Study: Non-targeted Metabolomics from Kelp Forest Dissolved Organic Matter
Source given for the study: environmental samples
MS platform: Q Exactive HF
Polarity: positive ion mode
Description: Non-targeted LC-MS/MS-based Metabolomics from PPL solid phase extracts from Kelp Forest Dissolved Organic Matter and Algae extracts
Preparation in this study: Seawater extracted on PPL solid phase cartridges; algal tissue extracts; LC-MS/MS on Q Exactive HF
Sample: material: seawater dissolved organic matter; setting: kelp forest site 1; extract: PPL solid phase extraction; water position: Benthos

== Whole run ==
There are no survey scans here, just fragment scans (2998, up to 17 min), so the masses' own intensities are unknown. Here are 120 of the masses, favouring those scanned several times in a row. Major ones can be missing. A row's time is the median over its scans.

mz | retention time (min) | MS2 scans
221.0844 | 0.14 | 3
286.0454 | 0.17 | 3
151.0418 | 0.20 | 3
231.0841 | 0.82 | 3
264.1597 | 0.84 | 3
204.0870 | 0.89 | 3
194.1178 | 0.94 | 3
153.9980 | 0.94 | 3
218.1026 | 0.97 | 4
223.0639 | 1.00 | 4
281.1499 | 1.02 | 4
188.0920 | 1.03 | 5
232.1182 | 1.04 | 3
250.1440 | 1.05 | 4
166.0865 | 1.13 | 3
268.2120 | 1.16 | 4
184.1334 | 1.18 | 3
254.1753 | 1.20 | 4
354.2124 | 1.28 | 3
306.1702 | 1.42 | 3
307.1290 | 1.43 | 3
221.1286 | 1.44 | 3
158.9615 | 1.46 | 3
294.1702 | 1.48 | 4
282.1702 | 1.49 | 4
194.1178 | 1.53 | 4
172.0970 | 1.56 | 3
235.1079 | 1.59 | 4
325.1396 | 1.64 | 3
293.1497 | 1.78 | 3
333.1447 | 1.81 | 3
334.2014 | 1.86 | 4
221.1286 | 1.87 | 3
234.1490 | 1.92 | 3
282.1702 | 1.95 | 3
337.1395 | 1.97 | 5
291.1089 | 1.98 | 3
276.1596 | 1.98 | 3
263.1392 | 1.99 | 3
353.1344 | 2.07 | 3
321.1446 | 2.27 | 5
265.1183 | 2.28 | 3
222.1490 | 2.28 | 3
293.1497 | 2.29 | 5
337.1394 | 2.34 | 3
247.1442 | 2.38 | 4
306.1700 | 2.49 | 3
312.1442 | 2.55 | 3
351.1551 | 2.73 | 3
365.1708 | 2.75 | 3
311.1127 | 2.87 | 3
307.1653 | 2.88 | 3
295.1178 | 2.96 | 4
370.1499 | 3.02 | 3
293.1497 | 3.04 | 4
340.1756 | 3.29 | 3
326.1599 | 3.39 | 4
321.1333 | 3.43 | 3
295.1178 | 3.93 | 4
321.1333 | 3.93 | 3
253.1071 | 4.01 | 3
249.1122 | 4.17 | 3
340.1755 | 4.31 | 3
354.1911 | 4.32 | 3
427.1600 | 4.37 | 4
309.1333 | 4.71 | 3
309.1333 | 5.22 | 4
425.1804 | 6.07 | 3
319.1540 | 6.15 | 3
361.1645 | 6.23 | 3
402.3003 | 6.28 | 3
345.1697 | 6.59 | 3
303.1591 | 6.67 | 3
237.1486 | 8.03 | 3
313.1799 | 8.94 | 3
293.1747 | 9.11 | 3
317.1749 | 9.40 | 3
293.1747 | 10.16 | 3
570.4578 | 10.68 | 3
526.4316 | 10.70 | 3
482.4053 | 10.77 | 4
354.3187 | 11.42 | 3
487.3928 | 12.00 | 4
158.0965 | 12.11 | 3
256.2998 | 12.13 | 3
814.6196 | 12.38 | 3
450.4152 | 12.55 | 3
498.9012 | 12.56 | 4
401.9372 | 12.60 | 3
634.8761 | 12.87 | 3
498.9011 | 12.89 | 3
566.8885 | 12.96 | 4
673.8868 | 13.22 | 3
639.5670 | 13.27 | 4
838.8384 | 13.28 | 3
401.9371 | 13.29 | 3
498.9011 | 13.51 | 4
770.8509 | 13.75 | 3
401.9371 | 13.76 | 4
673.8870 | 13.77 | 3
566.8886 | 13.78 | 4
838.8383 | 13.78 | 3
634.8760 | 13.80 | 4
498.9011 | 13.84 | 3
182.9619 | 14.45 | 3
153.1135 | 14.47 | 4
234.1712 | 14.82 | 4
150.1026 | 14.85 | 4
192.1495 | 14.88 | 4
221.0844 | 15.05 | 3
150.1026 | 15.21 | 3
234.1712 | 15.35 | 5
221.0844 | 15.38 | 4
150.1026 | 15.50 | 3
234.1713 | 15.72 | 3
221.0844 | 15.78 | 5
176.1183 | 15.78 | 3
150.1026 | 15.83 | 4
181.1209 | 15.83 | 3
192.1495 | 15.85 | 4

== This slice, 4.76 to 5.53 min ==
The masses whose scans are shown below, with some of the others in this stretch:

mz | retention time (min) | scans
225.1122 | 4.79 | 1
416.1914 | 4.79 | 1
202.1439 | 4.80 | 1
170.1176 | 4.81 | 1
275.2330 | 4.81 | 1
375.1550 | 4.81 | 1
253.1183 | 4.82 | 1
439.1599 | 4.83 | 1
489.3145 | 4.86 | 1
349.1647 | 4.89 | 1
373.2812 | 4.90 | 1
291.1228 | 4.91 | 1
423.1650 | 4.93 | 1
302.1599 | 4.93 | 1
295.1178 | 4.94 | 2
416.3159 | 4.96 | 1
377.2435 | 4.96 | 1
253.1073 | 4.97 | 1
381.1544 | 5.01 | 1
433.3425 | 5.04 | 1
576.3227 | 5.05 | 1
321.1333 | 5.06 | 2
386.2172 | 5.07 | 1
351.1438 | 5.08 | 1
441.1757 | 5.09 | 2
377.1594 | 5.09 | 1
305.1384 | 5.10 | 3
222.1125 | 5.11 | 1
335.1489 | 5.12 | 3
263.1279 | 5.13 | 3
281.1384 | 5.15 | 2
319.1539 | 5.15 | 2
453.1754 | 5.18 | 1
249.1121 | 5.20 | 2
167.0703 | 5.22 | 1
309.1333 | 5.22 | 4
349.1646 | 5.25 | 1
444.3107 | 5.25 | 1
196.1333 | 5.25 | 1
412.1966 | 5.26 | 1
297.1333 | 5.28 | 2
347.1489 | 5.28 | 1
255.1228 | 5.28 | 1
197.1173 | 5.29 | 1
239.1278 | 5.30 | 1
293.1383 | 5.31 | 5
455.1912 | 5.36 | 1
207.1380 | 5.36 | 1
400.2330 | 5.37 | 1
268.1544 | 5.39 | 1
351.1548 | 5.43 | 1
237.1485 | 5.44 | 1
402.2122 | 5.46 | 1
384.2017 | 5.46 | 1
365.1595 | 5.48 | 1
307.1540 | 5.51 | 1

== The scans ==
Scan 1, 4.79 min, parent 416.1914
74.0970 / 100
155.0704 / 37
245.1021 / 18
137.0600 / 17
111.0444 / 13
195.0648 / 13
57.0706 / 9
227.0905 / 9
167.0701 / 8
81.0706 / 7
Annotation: Ion formula probably C19H30NO9+.
Fragment ions: 245.1021 C11H17O6+; 195.0648 C10H11O4+; 167.0701 C9H11O3+; 155.0704 C8H11O3+; 137.0600 C8H9O2+; 111.0444 C6H7O2+; 81.0706 C6H9+; 57.0706 C4H9+

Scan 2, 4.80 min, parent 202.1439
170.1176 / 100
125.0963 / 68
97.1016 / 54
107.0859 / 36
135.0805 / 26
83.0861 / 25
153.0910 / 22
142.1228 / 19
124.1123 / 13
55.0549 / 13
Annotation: The ion is C10H20NO3+. Class: Fatty Acyls.
Fragment ions: 170.1176 C9H16NO2+; 153.0910 C9H13O2+; 142.1228 C8H16NO+; 135.0805 C9H11O+; 125.0963 C8H13O+; 124.1123 C8H14N+; 107.0859 C8H11+; 97.1016 C7H13+; 83.0861 C6H11+; 55.0549 C4H7+

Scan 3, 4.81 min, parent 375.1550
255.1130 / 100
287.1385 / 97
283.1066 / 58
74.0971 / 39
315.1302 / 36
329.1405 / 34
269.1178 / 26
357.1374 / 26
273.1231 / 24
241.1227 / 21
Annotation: By mass alone: 74.0971 C4H12N+. No formula scored well. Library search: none.

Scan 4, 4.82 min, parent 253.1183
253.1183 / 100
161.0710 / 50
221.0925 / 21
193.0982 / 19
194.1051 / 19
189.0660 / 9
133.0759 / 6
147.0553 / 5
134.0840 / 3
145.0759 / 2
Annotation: Likely formula C12H16N2O4 ([M+H]+, ion C12H17N2O4+).
Possible structures for C12H16N2O4 [M+H]+ (probability): methyl 3-[5-(3-methoxy-3-oxopropyl)pyrazin-2-yl]propanoate, COC(=O)CCc1cnc(CCC(=O)OC)cn1 0.11; not listed 0.89
Fragment ions: 253.1183 C12H17N2O4+ (precursor); 221.0925 C11H13N2O3+; 194.1051 C10H14N2O2+•; 193.0982 C10H13N2O2+; 189.0660 C10H9N2O2+; 161.0710 C9H9N2O+; 147.0553 C8H7N2O+; 145.0759 C9H9N2+; 133.0759 C8H9N2+

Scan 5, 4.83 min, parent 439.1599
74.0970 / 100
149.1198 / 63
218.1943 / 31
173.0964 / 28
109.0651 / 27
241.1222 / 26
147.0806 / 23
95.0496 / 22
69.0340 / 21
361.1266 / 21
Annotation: Ion formula probably C21H27O10+.
Fragment ions: 241.1222 C16H17O2+; 173.0964 C12H13O+; 147.0806 C10H11O+; 109.0651 C7H9O+; 95.0496 C6H7O+; 69.0340 C4H5O+

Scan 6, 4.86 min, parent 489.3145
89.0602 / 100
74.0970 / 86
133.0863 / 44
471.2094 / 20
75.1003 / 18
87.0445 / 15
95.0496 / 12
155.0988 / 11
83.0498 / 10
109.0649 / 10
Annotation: By mass alone: 133.0863 C6H13O3+, 109.0649 C7H9O+, 95.0496 C6H7O+, 89.0602 C4H9O2+, 87.0445 C4H7O2+, 83.0498 C5H7O+, 74.0970 C4H12N+. No formula scored well. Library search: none.

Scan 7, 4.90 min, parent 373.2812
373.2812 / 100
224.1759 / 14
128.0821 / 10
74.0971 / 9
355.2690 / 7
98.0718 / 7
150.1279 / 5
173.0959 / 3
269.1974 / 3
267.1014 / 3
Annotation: Likely formula C18H36N4O4 ([M+H]+, ion C18H37N4O4+).
Fragment ions: 373.2812 C18H37N4O4+ (precursor); 269.1974 C13H25N4O2+; 224.1759 C12H22N3O+; 173.0959 C12H13O+; 150.1279 C10H16N+; 128.0821 C5H10N3O+; 98.0718 C4H8N3+; 74.0971 C4H12N+

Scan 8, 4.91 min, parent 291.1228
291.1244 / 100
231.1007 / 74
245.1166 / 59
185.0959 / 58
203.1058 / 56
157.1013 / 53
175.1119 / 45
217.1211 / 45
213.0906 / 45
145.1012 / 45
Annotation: Likely formula C16H18O5 ([M+H]+, ion C16H19O5+).
Fragment ions: 291.1244 C16H19O5+ (precursor); 213.0906 C14H13O2+; 185.0959 C13H13O+; 175.1119 C12H15O+; 157.1013 C12H13+; 145.1012 C11H13+

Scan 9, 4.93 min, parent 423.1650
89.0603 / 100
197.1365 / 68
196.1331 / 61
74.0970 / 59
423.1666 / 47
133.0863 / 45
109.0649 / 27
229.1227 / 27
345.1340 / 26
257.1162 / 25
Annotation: Ion formula probably C21H27O9+.
Fragment ions: 423.1666 C21H27O9+ (precursor); 345.1340 C19H21O6+; 229.1227 C15H17O2+; 133.0863 C6H13O3+; 109.0649 C7H9O+; 89.0603 C4H9O2+

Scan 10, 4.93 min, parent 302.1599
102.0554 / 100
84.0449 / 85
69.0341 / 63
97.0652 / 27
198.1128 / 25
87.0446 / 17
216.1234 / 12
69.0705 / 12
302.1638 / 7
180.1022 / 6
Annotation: The ion is C14H24NO6+.
Fragment ions: 302.1638 C14H24NO6+ (precursor); 216.1234 C10H18NO4+; 198.1128 C10H16NO3+; 180.1022 C10H14NO2+; 102.0554 C4H8NO2+; 97.0652 C6H9O+; 87.0446 C4H7O2+; 84.0449 C4H6NO+; 69.0705 C5H9+; 69.0341 C4H5O+

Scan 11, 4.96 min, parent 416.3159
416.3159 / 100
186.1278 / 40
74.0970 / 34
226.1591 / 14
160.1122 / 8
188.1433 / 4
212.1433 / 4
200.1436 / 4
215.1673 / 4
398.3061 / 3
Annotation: The ion is C26H42NO3+.
Fragment ions: 416.3159 C26H42NO3+ (precursor); 398.3061 C26H40NO2+; 226.1591 C16H20N+; 212.1433 C15H18N+; 200.1436 C14H18N+; 188.1433 C13H18N+; 186.1278 C13H16N+; 160.1122 C11H14N+; 74.0970 C4H12N+

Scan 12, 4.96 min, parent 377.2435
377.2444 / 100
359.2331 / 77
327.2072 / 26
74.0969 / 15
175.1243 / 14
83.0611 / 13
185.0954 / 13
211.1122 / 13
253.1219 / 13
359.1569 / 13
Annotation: Likely formula C21H32N2O4 ([M+H]+, ion C21H33N2O4+).
Fragment ions: 377.2444 C21H33N2O4+ (precursor); 359.2331 C21H31N2O3+; 327.2072 C20H27N2O2+; 175.1243 C11H15N2+; 83.0611 C4H7N2+; 74.0969 C4H12N+

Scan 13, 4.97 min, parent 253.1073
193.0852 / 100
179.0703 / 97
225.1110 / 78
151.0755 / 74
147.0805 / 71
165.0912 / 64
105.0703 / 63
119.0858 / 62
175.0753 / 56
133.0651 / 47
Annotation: The ion is C13H17O5+.
Fragment ions: 179.0703 C10H11O3+; 175.0753 C11H11O2+; 165.0912 C10H13O2+; 151.0755 C9H11O2+; 147.0805 C10H11O+; 133.0651 C9H9O+; 119.0858 C9H11+; 105.0703 C8H9+

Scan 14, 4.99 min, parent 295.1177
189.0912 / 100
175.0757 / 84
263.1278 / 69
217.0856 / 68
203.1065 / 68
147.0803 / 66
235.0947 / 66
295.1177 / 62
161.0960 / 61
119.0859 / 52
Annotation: Likely formula C15H18O6 ([M+H]+, ion C15H19O6+).
Fragment ions: 295.1177 C15H19O6+ (precursor); 217.0856 C13H13O3+; 203.1065 C13H15O2+; 189.0912 C12H13O2+; 175.0757 C11H11O2+; 161.0960 C11H13O+; 147.0803 C10H11O+; 119.0859 C9H11+

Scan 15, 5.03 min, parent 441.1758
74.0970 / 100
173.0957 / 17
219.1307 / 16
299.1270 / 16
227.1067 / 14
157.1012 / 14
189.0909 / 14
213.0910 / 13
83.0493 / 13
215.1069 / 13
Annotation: Ion formula probably C21H29O10+. This scan alone may not settle the call.
Possible structures for C21H28O10 [M+H]+ (probability): CC(=O)OCC12CC(OC(C)=O)C(C)=CC1OC1(O)C(O)C(OC(C)=O)C2(C)C12CO2 0.11; CC(=O)OCC12C(C=C(C)C(O)C1O)OC1C(OC(C)=O)C(OC(C)=O)C2(C)C12CO2 0.07; not listed 0.82
Fragment ions: 227.1067 C15H15O2+; 215.1069 C14H15O2+; 213.0910 C14H13O2+; 189.0909 C12H13O2+; 173.0957 C12H13O+; 157.1012 C12H13+; 83.0493 C5H7O+

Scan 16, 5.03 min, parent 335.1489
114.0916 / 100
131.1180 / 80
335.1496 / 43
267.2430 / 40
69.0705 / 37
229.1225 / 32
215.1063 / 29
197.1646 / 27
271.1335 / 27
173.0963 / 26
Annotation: The ion is C18H23O6+.
Fragment ions: 335.1496 C18H23O6+ (precursor); 271.1335 C17H19O3+; 229.1225 C15H17O2+; 215.1063 C14H15O2+; 173.0963 C12H13O+; 69.0705 C5H9+

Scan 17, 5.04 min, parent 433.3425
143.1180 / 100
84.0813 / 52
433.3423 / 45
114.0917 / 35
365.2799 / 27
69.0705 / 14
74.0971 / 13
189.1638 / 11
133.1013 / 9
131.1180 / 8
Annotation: The ion is C26H45N2O3+.
Fragment ions: 433.3423 C26H45N2O3+ (precursor); 365.2799 C21H37N2O3+; 189.1638 C14H21+; 143.1180 C7H15N2O+; 133.1013 C10H13+; 131.1180 C6H15N2O+; 114.0917 C6H12NO+; 84.0813 C5H10N+; 74.0971 C4H12N+; 69.0705 C5H9+

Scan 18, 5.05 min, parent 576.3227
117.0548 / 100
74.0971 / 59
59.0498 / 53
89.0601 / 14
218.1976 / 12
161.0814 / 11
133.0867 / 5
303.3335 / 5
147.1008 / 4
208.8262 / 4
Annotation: Ion formula probably C24H50NO14+.
Fragment ions: 161.0814 C7H13O4+; 133.0867 C6H13O3+; 117.0548 C5H9O3+; 89.0601 C4H9O2+; 59.0498 C3H7O+

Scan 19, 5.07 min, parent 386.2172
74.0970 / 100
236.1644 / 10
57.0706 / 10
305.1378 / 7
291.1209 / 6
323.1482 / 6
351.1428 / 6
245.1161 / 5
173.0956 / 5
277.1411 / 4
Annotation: Ion formula probably C19H32NO7+.
Fragment ions: 236.1644 C14H22NO2+; 173.0956 C12H13O+; 57.0706 C4H9+

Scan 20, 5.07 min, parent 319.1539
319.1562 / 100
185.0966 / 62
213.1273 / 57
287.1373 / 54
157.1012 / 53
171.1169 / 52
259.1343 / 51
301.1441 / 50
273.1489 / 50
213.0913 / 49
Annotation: Likely formula C18H22O5 ([M+H]+, ion C18H23O5+).
Fragment ions: 319.1562 C18H23O5+ (precursor); 301.1441 C18H21O4+; 273.1489 C17H21O3+; 259.1343 C16H19O3+; 213.1273 C15H17O+; 213.0913 C14H13O2+; 185.0966 C13H13O+; 171.1169 C13H15+; 157.1012 C12H13+

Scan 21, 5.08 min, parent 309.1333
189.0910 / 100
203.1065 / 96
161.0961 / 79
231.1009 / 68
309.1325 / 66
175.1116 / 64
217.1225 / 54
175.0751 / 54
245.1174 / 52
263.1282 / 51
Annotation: Likely formula C16H20O6 ([M+H]+, ion C16H21O6+).
Fragment ions: 309.1325 C16H21O6+ (precursor); 263.1282 C15H19O4+; 245.1174 C15H17O3+; 217.1225 C14H17O2+; 203.1065 C13H15O2+; 189.0910 C12H13O2+; 175.1116 C12H15O+; 175.0751 C11H11O2+; 161.0961 C11H13O+

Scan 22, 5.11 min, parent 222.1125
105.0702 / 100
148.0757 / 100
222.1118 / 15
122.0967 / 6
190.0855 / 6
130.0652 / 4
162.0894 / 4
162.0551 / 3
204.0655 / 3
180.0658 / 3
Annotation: Likely formula C12H15NO3 ([M+H]+, ion C12H16NO3+). Class: Fatty Acyls.
Possible structures for C12H15NO3 [M+H]+ (probability): methyl 3-oxo-3-(2-phenylethylamino)propanoate, COC(=O)CC(=O)NCCc1ccccc1 0.18; O=C(O)CCC(=O)NCCc1ccccc1 0.04; not listed 0.78
Fragment ions: 222.1118 C12H16NO3+ (precursor); 148.0757 C9H10NO+; 130.0652 C9H8N+; 122.0967 C8H12N+; 105.0702 C8H9+

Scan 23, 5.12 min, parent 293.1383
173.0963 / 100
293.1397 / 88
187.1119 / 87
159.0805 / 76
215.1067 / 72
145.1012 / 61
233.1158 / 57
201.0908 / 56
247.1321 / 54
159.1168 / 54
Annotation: The ion is C16H21O5+.
Fragment ions: 293.1397 C16H21O5+ (precursor); 215.1067 C14H15O2+; 201.0908 C13H13O2+; 187.1119 C13H15O+; 173.0963 C12H13O+; 159.1168 C12H15+; 159.0805 C11H11O+; 145.1012 C11H13+

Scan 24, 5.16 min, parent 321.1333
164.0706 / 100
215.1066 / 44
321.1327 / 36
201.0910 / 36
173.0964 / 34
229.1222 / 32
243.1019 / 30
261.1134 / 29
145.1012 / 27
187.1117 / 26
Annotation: Likely formula C17H20O6 ([M+H]+, ion C17H21O6+).
Fragment ions: 321.1327 C17H21O6+ (precursor); 261.1134 C15H17O4+; 243.1019 C15H15O3+; 229.1222 C15H17O2+; 215.1066 C14H15O2+; 201.0910 C13H13O2+; 187.1117 C13H15O+; 173.0964 C12H13O+; 145.1012 C11H13+

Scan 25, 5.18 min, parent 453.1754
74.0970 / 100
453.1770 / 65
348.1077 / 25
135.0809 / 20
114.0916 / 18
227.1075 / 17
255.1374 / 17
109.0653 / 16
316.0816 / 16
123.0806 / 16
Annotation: Ion formula probably C22H29O10+. This scan alone may not settle the call.
Fragment ions: 453.1770 C22H29O10+ (precursor); 227.1075 C15H15O2+; 135.0809 C9H11O+; 123.0806 C8H11O+; 109.0653 C7H9O+

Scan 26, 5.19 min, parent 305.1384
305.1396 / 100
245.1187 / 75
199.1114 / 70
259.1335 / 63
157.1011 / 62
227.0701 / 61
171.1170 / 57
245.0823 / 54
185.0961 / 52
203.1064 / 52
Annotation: The ion is C17H21O5+.
Fragment ions: 305.1396 C17H21O5+ (precursor); 259.1335 C16H19O3+; 245.1187 C15H17O3+; 245.0823 C14H13O4+; 227.0701 C14H11O3+; 203.1064 C13H15O2+; 199.1114 C14H15O+; 185.0961 C13H13O+; 171.1170 C13H15+; 157.1011 C12H13+

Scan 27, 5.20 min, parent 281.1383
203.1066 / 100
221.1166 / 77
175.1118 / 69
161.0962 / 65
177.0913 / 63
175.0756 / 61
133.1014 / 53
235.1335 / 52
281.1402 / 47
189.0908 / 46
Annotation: Likely formula C15H20O5 ([M+H]+, ion C15H21O5+).
Fragment ions: 281.1402 C15H21O5+ (precursor); 235.1335 C14H19O3+; 203.1066 C13H15O2+; 189.0908 C12H13O2+; 177.0913 C11H13O2+; 175.1118 C12H15O+; 175.0756 C11H11O2+; 161.0962 C11H13O+; 133.1014 C10H13+

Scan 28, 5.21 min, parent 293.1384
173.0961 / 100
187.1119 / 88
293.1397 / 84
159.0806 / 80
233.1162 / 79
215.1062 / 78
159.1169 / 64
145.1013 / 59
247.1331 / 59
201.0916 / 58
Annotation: The ion is C16H21O5+.
Fragment ions: 293.1397 C16H21O5+ (precursor); 247.1331 C15H19O3+; 215.1062 C14H15O2+; 201.0916 C13H13O2+; 187.1119 C13H15O+; 173.0961 C12H13O+; 159.1169 C12H15+; 159.0806 C11H11O+; 145.1013 C11H13+

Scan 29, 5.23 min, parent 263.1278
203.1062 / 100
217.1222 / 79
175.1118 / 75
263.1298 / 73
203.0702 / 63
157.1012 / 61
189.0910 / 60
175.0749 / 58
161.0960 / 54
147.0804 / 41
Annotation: The ion is C15H19O4+.
Fragment ions: 263.1298 C15H19O4+ (precursor); 217.1222 C14H17O2+; 203.1062 C13H15O2+; 203.0702 C12H11O3+; 189.0910 C12H13O2+; 175.1118 C12H15O+; 175.0749 C11H11O2+; 161.0960 C11H13O+; 157.1012 C12H13+; 147.0804 C10H11O+

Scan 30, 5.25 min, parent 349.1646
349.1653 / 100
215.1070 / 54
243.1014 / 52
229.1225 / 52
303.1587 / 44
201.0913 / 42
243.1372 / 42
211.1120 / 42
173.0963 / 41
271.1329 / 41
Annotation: Likely formula C19H24O6 ([M+H]+, ion C19H25O6+).
Fragment ions: 349.1653 C19H25O6+ (precursor); 271.1329 C17H19O3+; 243.1014 C15H15O3+; 229.1225 C15H17O2+; 215.1070 C14H15O2+; 211.1120 C15H15O+; 201.0913 C13H13O2+; 173.0963 C12H13O+

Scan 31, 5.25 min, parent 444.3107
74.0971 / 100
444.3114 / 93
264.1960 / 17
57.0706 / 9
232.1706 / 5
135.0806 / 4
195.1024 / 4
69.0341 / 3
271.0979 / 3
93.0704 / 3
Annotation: Ion formula probably C27H42NO4+.
Fragment ions: 444.3114 C27H42NO4+ (precursor); 264.1960 C16H26NO2+; 232.1706 C15H22NO+; 195.1024 C11H15O3+; 135.0806 C9H11O+; 74.0971 C4H12N+; 57.0706 C4H9+

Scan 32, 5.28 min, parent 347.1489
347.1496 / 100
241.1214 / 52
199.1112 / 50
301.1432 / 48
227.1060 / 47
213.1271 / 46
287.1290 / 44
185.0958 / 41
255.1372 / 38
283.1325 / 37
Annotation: Likely formula C19H22O6 ([M+H]+, ion C19H23O6+).
Fragment ions: 347.1496 C19H23O6+ (precursor); 287.1290 C17H19O4+; 213.1271 C15H17O+; 185.0958 C13H13O+

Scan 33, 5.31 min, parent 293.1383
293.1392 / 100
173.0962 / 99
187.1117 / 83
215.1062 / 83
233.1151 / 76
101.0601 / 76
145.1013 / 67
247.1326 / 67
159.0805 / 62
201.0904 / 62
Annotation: The ion is C16H21O5+.
Fragment ions: 293.1392 C16H21O5+ (precursor); 247.1326 C15H19O3+; 215.1062 C14H15O2+; 187.1117 C13H15O+; 173.0962 C12H13O+; 159.0805 C11H11O+; 145.1013 C11H13+; 101.0601 C5H9O2+

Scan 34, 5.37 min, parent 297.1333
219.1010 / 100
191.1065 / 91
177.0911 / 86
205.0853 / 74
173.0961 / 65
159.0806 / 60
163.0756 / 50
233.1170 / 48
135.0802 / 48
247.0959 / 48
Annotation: Likely formula C15H20O6 ([M+H]+, ion C15H21O6+).
Fragment ions: 233.1170 C14H17O3+; 191.1065 C12H15O2+; 177.0911 C11H13O2+; 173.0961 C12H13O+; 163.0756 C10H11O2+; 159.0806 C11H11O+; 135.0802 C9H11O+

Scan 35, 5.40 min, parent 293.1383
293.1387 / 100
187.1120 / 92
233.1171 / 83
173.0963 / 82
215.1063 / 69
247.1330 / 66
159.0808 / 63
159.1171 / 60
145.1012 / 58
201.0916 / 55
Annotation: The ion is C16H21O5+.
Fragment ions: 293.1387 C16H21O5+ (precursor); 247.1330 C15H19O3+; 233.1171 C14H17O3+; 215.1063 C14H15O2+; 201.0916 C13H13O2+; 187.1120 C13H15O+; 173.0963 C12H13O+; 159.1171 C12H15+; 159.0808 C11H11O+; 145.1012 C11H13+

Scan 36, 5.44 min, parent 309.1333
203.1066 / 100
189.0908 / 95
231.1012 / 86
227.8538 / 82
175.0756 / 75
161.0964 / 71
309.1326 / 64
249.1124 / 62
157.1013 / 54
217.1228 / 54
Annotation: Likely formula C16H20O6 ([M+H]+, ion C16H21O6+).
Fragment ions: 309.1326 C16H21O6+ (precursor); 249.1124 C14H17O4+; 231.1012 C14H15O3+; 217.1228 C14H17O2+; 203.1066 C13H15O2+; 189.0908 C12H13O2+; 175.0756 C11H11O2+; 161.0964 C11H13O+; 157.1013 C12H13+

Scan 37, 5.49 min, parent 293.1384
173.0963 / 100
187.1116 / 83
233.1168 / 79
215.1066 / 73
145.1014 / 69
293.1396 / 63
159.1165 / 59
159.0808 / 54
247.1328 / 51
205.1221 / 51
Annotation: The ion is C16H21O5+.
Fragment ions: 293.1396 C16H21O5+ (precursor); 247.1328 C15H19O3+; 233.1168 C14H17O3+; 215.1066 C14H15O2+; 205.1221 C13H17O2+; 187.1116 C13H15O+; 173.0963 C12H13O+; 159.1165 C12H15+; 159.0808 C11H11O+; 145.1014 C11H13+

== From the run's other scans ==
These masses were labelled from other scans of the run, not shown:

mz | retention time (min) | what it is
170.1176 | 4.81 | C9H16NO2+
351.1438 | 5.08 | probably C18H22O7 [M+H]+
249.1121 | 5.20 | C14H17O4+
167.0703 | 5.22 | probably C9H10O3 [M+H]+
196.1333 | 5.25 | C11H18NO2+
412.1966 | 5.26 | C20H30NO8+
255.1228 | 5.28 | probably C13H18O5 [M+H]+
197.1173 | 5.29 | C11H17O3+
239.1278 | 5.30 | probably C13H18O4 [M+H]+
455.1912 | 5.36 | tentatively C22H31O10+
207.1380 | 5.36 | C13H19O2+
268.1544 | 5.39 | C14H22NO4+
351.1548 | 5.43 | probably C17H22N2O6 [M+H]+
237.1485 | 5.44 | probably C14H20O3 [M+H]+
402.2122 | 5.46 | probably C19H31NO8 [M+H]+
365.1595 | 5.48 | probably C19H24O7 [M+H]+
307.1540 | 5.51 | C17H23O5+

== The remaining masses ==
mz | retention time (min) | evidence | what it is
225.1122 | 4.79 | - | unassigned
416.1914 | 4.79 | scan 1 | tentatively C19H30NO9+
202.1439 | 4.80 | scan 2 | C10H20NO3+
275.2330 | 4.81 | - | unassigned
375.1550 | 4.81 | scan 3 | unassigned
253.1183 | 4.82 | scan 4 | probably C12H16N2O4 [M+H]+
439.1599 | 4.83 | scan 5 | tentatively C21H27O10+
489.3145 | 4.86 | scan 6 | unassigned
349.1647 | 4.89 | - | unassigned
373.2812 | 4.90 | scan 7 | probably C18H36N4O4 [M+H]+
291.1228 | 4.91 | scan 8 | probably C16H18O5 [M+H]+
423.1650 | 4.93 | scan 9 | tentatively C21H27O9+
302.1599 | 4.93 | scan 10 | C14H24NO6+
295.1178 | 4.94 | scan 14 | probably C15H18O6 [M+H]+
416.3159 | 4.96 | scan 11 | C26H42NO3+
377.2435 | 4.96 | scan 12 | probably C21H32N2O4 [M+H]+
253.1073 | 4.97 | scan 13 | C13H17O5+
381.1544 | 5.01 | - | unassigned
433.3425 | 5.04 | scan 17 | C26H45N2O3+
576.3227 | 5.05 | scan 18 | tentatively C24H50NO14+
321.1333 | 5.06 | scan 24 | probably C17H20O6 [M+H]+
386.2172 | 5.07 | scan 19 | tentatively C19H32NO7+
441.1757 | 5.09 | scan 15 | tentatively C21H29O10+
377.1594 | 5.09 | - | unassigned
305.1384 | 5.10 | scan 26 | C17H21O5+
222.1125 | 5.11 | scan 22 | probably C12H15NO3 [M+H]+
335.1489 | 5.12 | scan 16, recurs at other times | C18H23O6+ (perhaps background, or a peak's tail)
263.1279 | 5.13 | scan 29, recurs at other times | C15H19O4+ (perhaps background, or a peak's tail)
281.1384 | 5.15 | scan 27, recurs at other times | probably C15H20O5 [M+H]+ (perhaps background, or a peak's tail)
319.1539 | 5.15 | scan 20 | probably C18H22O5 [M+H]+
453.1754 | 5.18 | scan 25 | tentatively C22H29O10+
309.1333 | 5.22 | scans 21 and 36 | probably C16H20O6 [M+H]+
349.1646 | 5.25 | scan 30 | probably C19H24O6 [M+H]+
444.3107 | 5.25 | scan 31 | tentatively C27H42NO4+
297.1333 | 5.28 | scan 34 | probably C15H20O6 [M+H]+
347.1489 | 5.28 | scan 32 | probably C19H22O6 [M+H]+
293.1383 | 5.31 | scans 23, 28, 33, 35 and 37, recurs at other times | C16H21O5+ (perhaps background, or a peak's tail)
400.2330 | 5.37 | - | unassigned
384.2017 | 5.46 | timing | probably [M+H-H2O]+ of the molecule that gives 402.2122 (C19H31NO8)

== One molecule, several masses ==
- At 5.46 min, 2 masses probably come from one molecule, C19H31NO8: 402.2122 [M+H]+ and 384.2017 [M+H-H2O]+.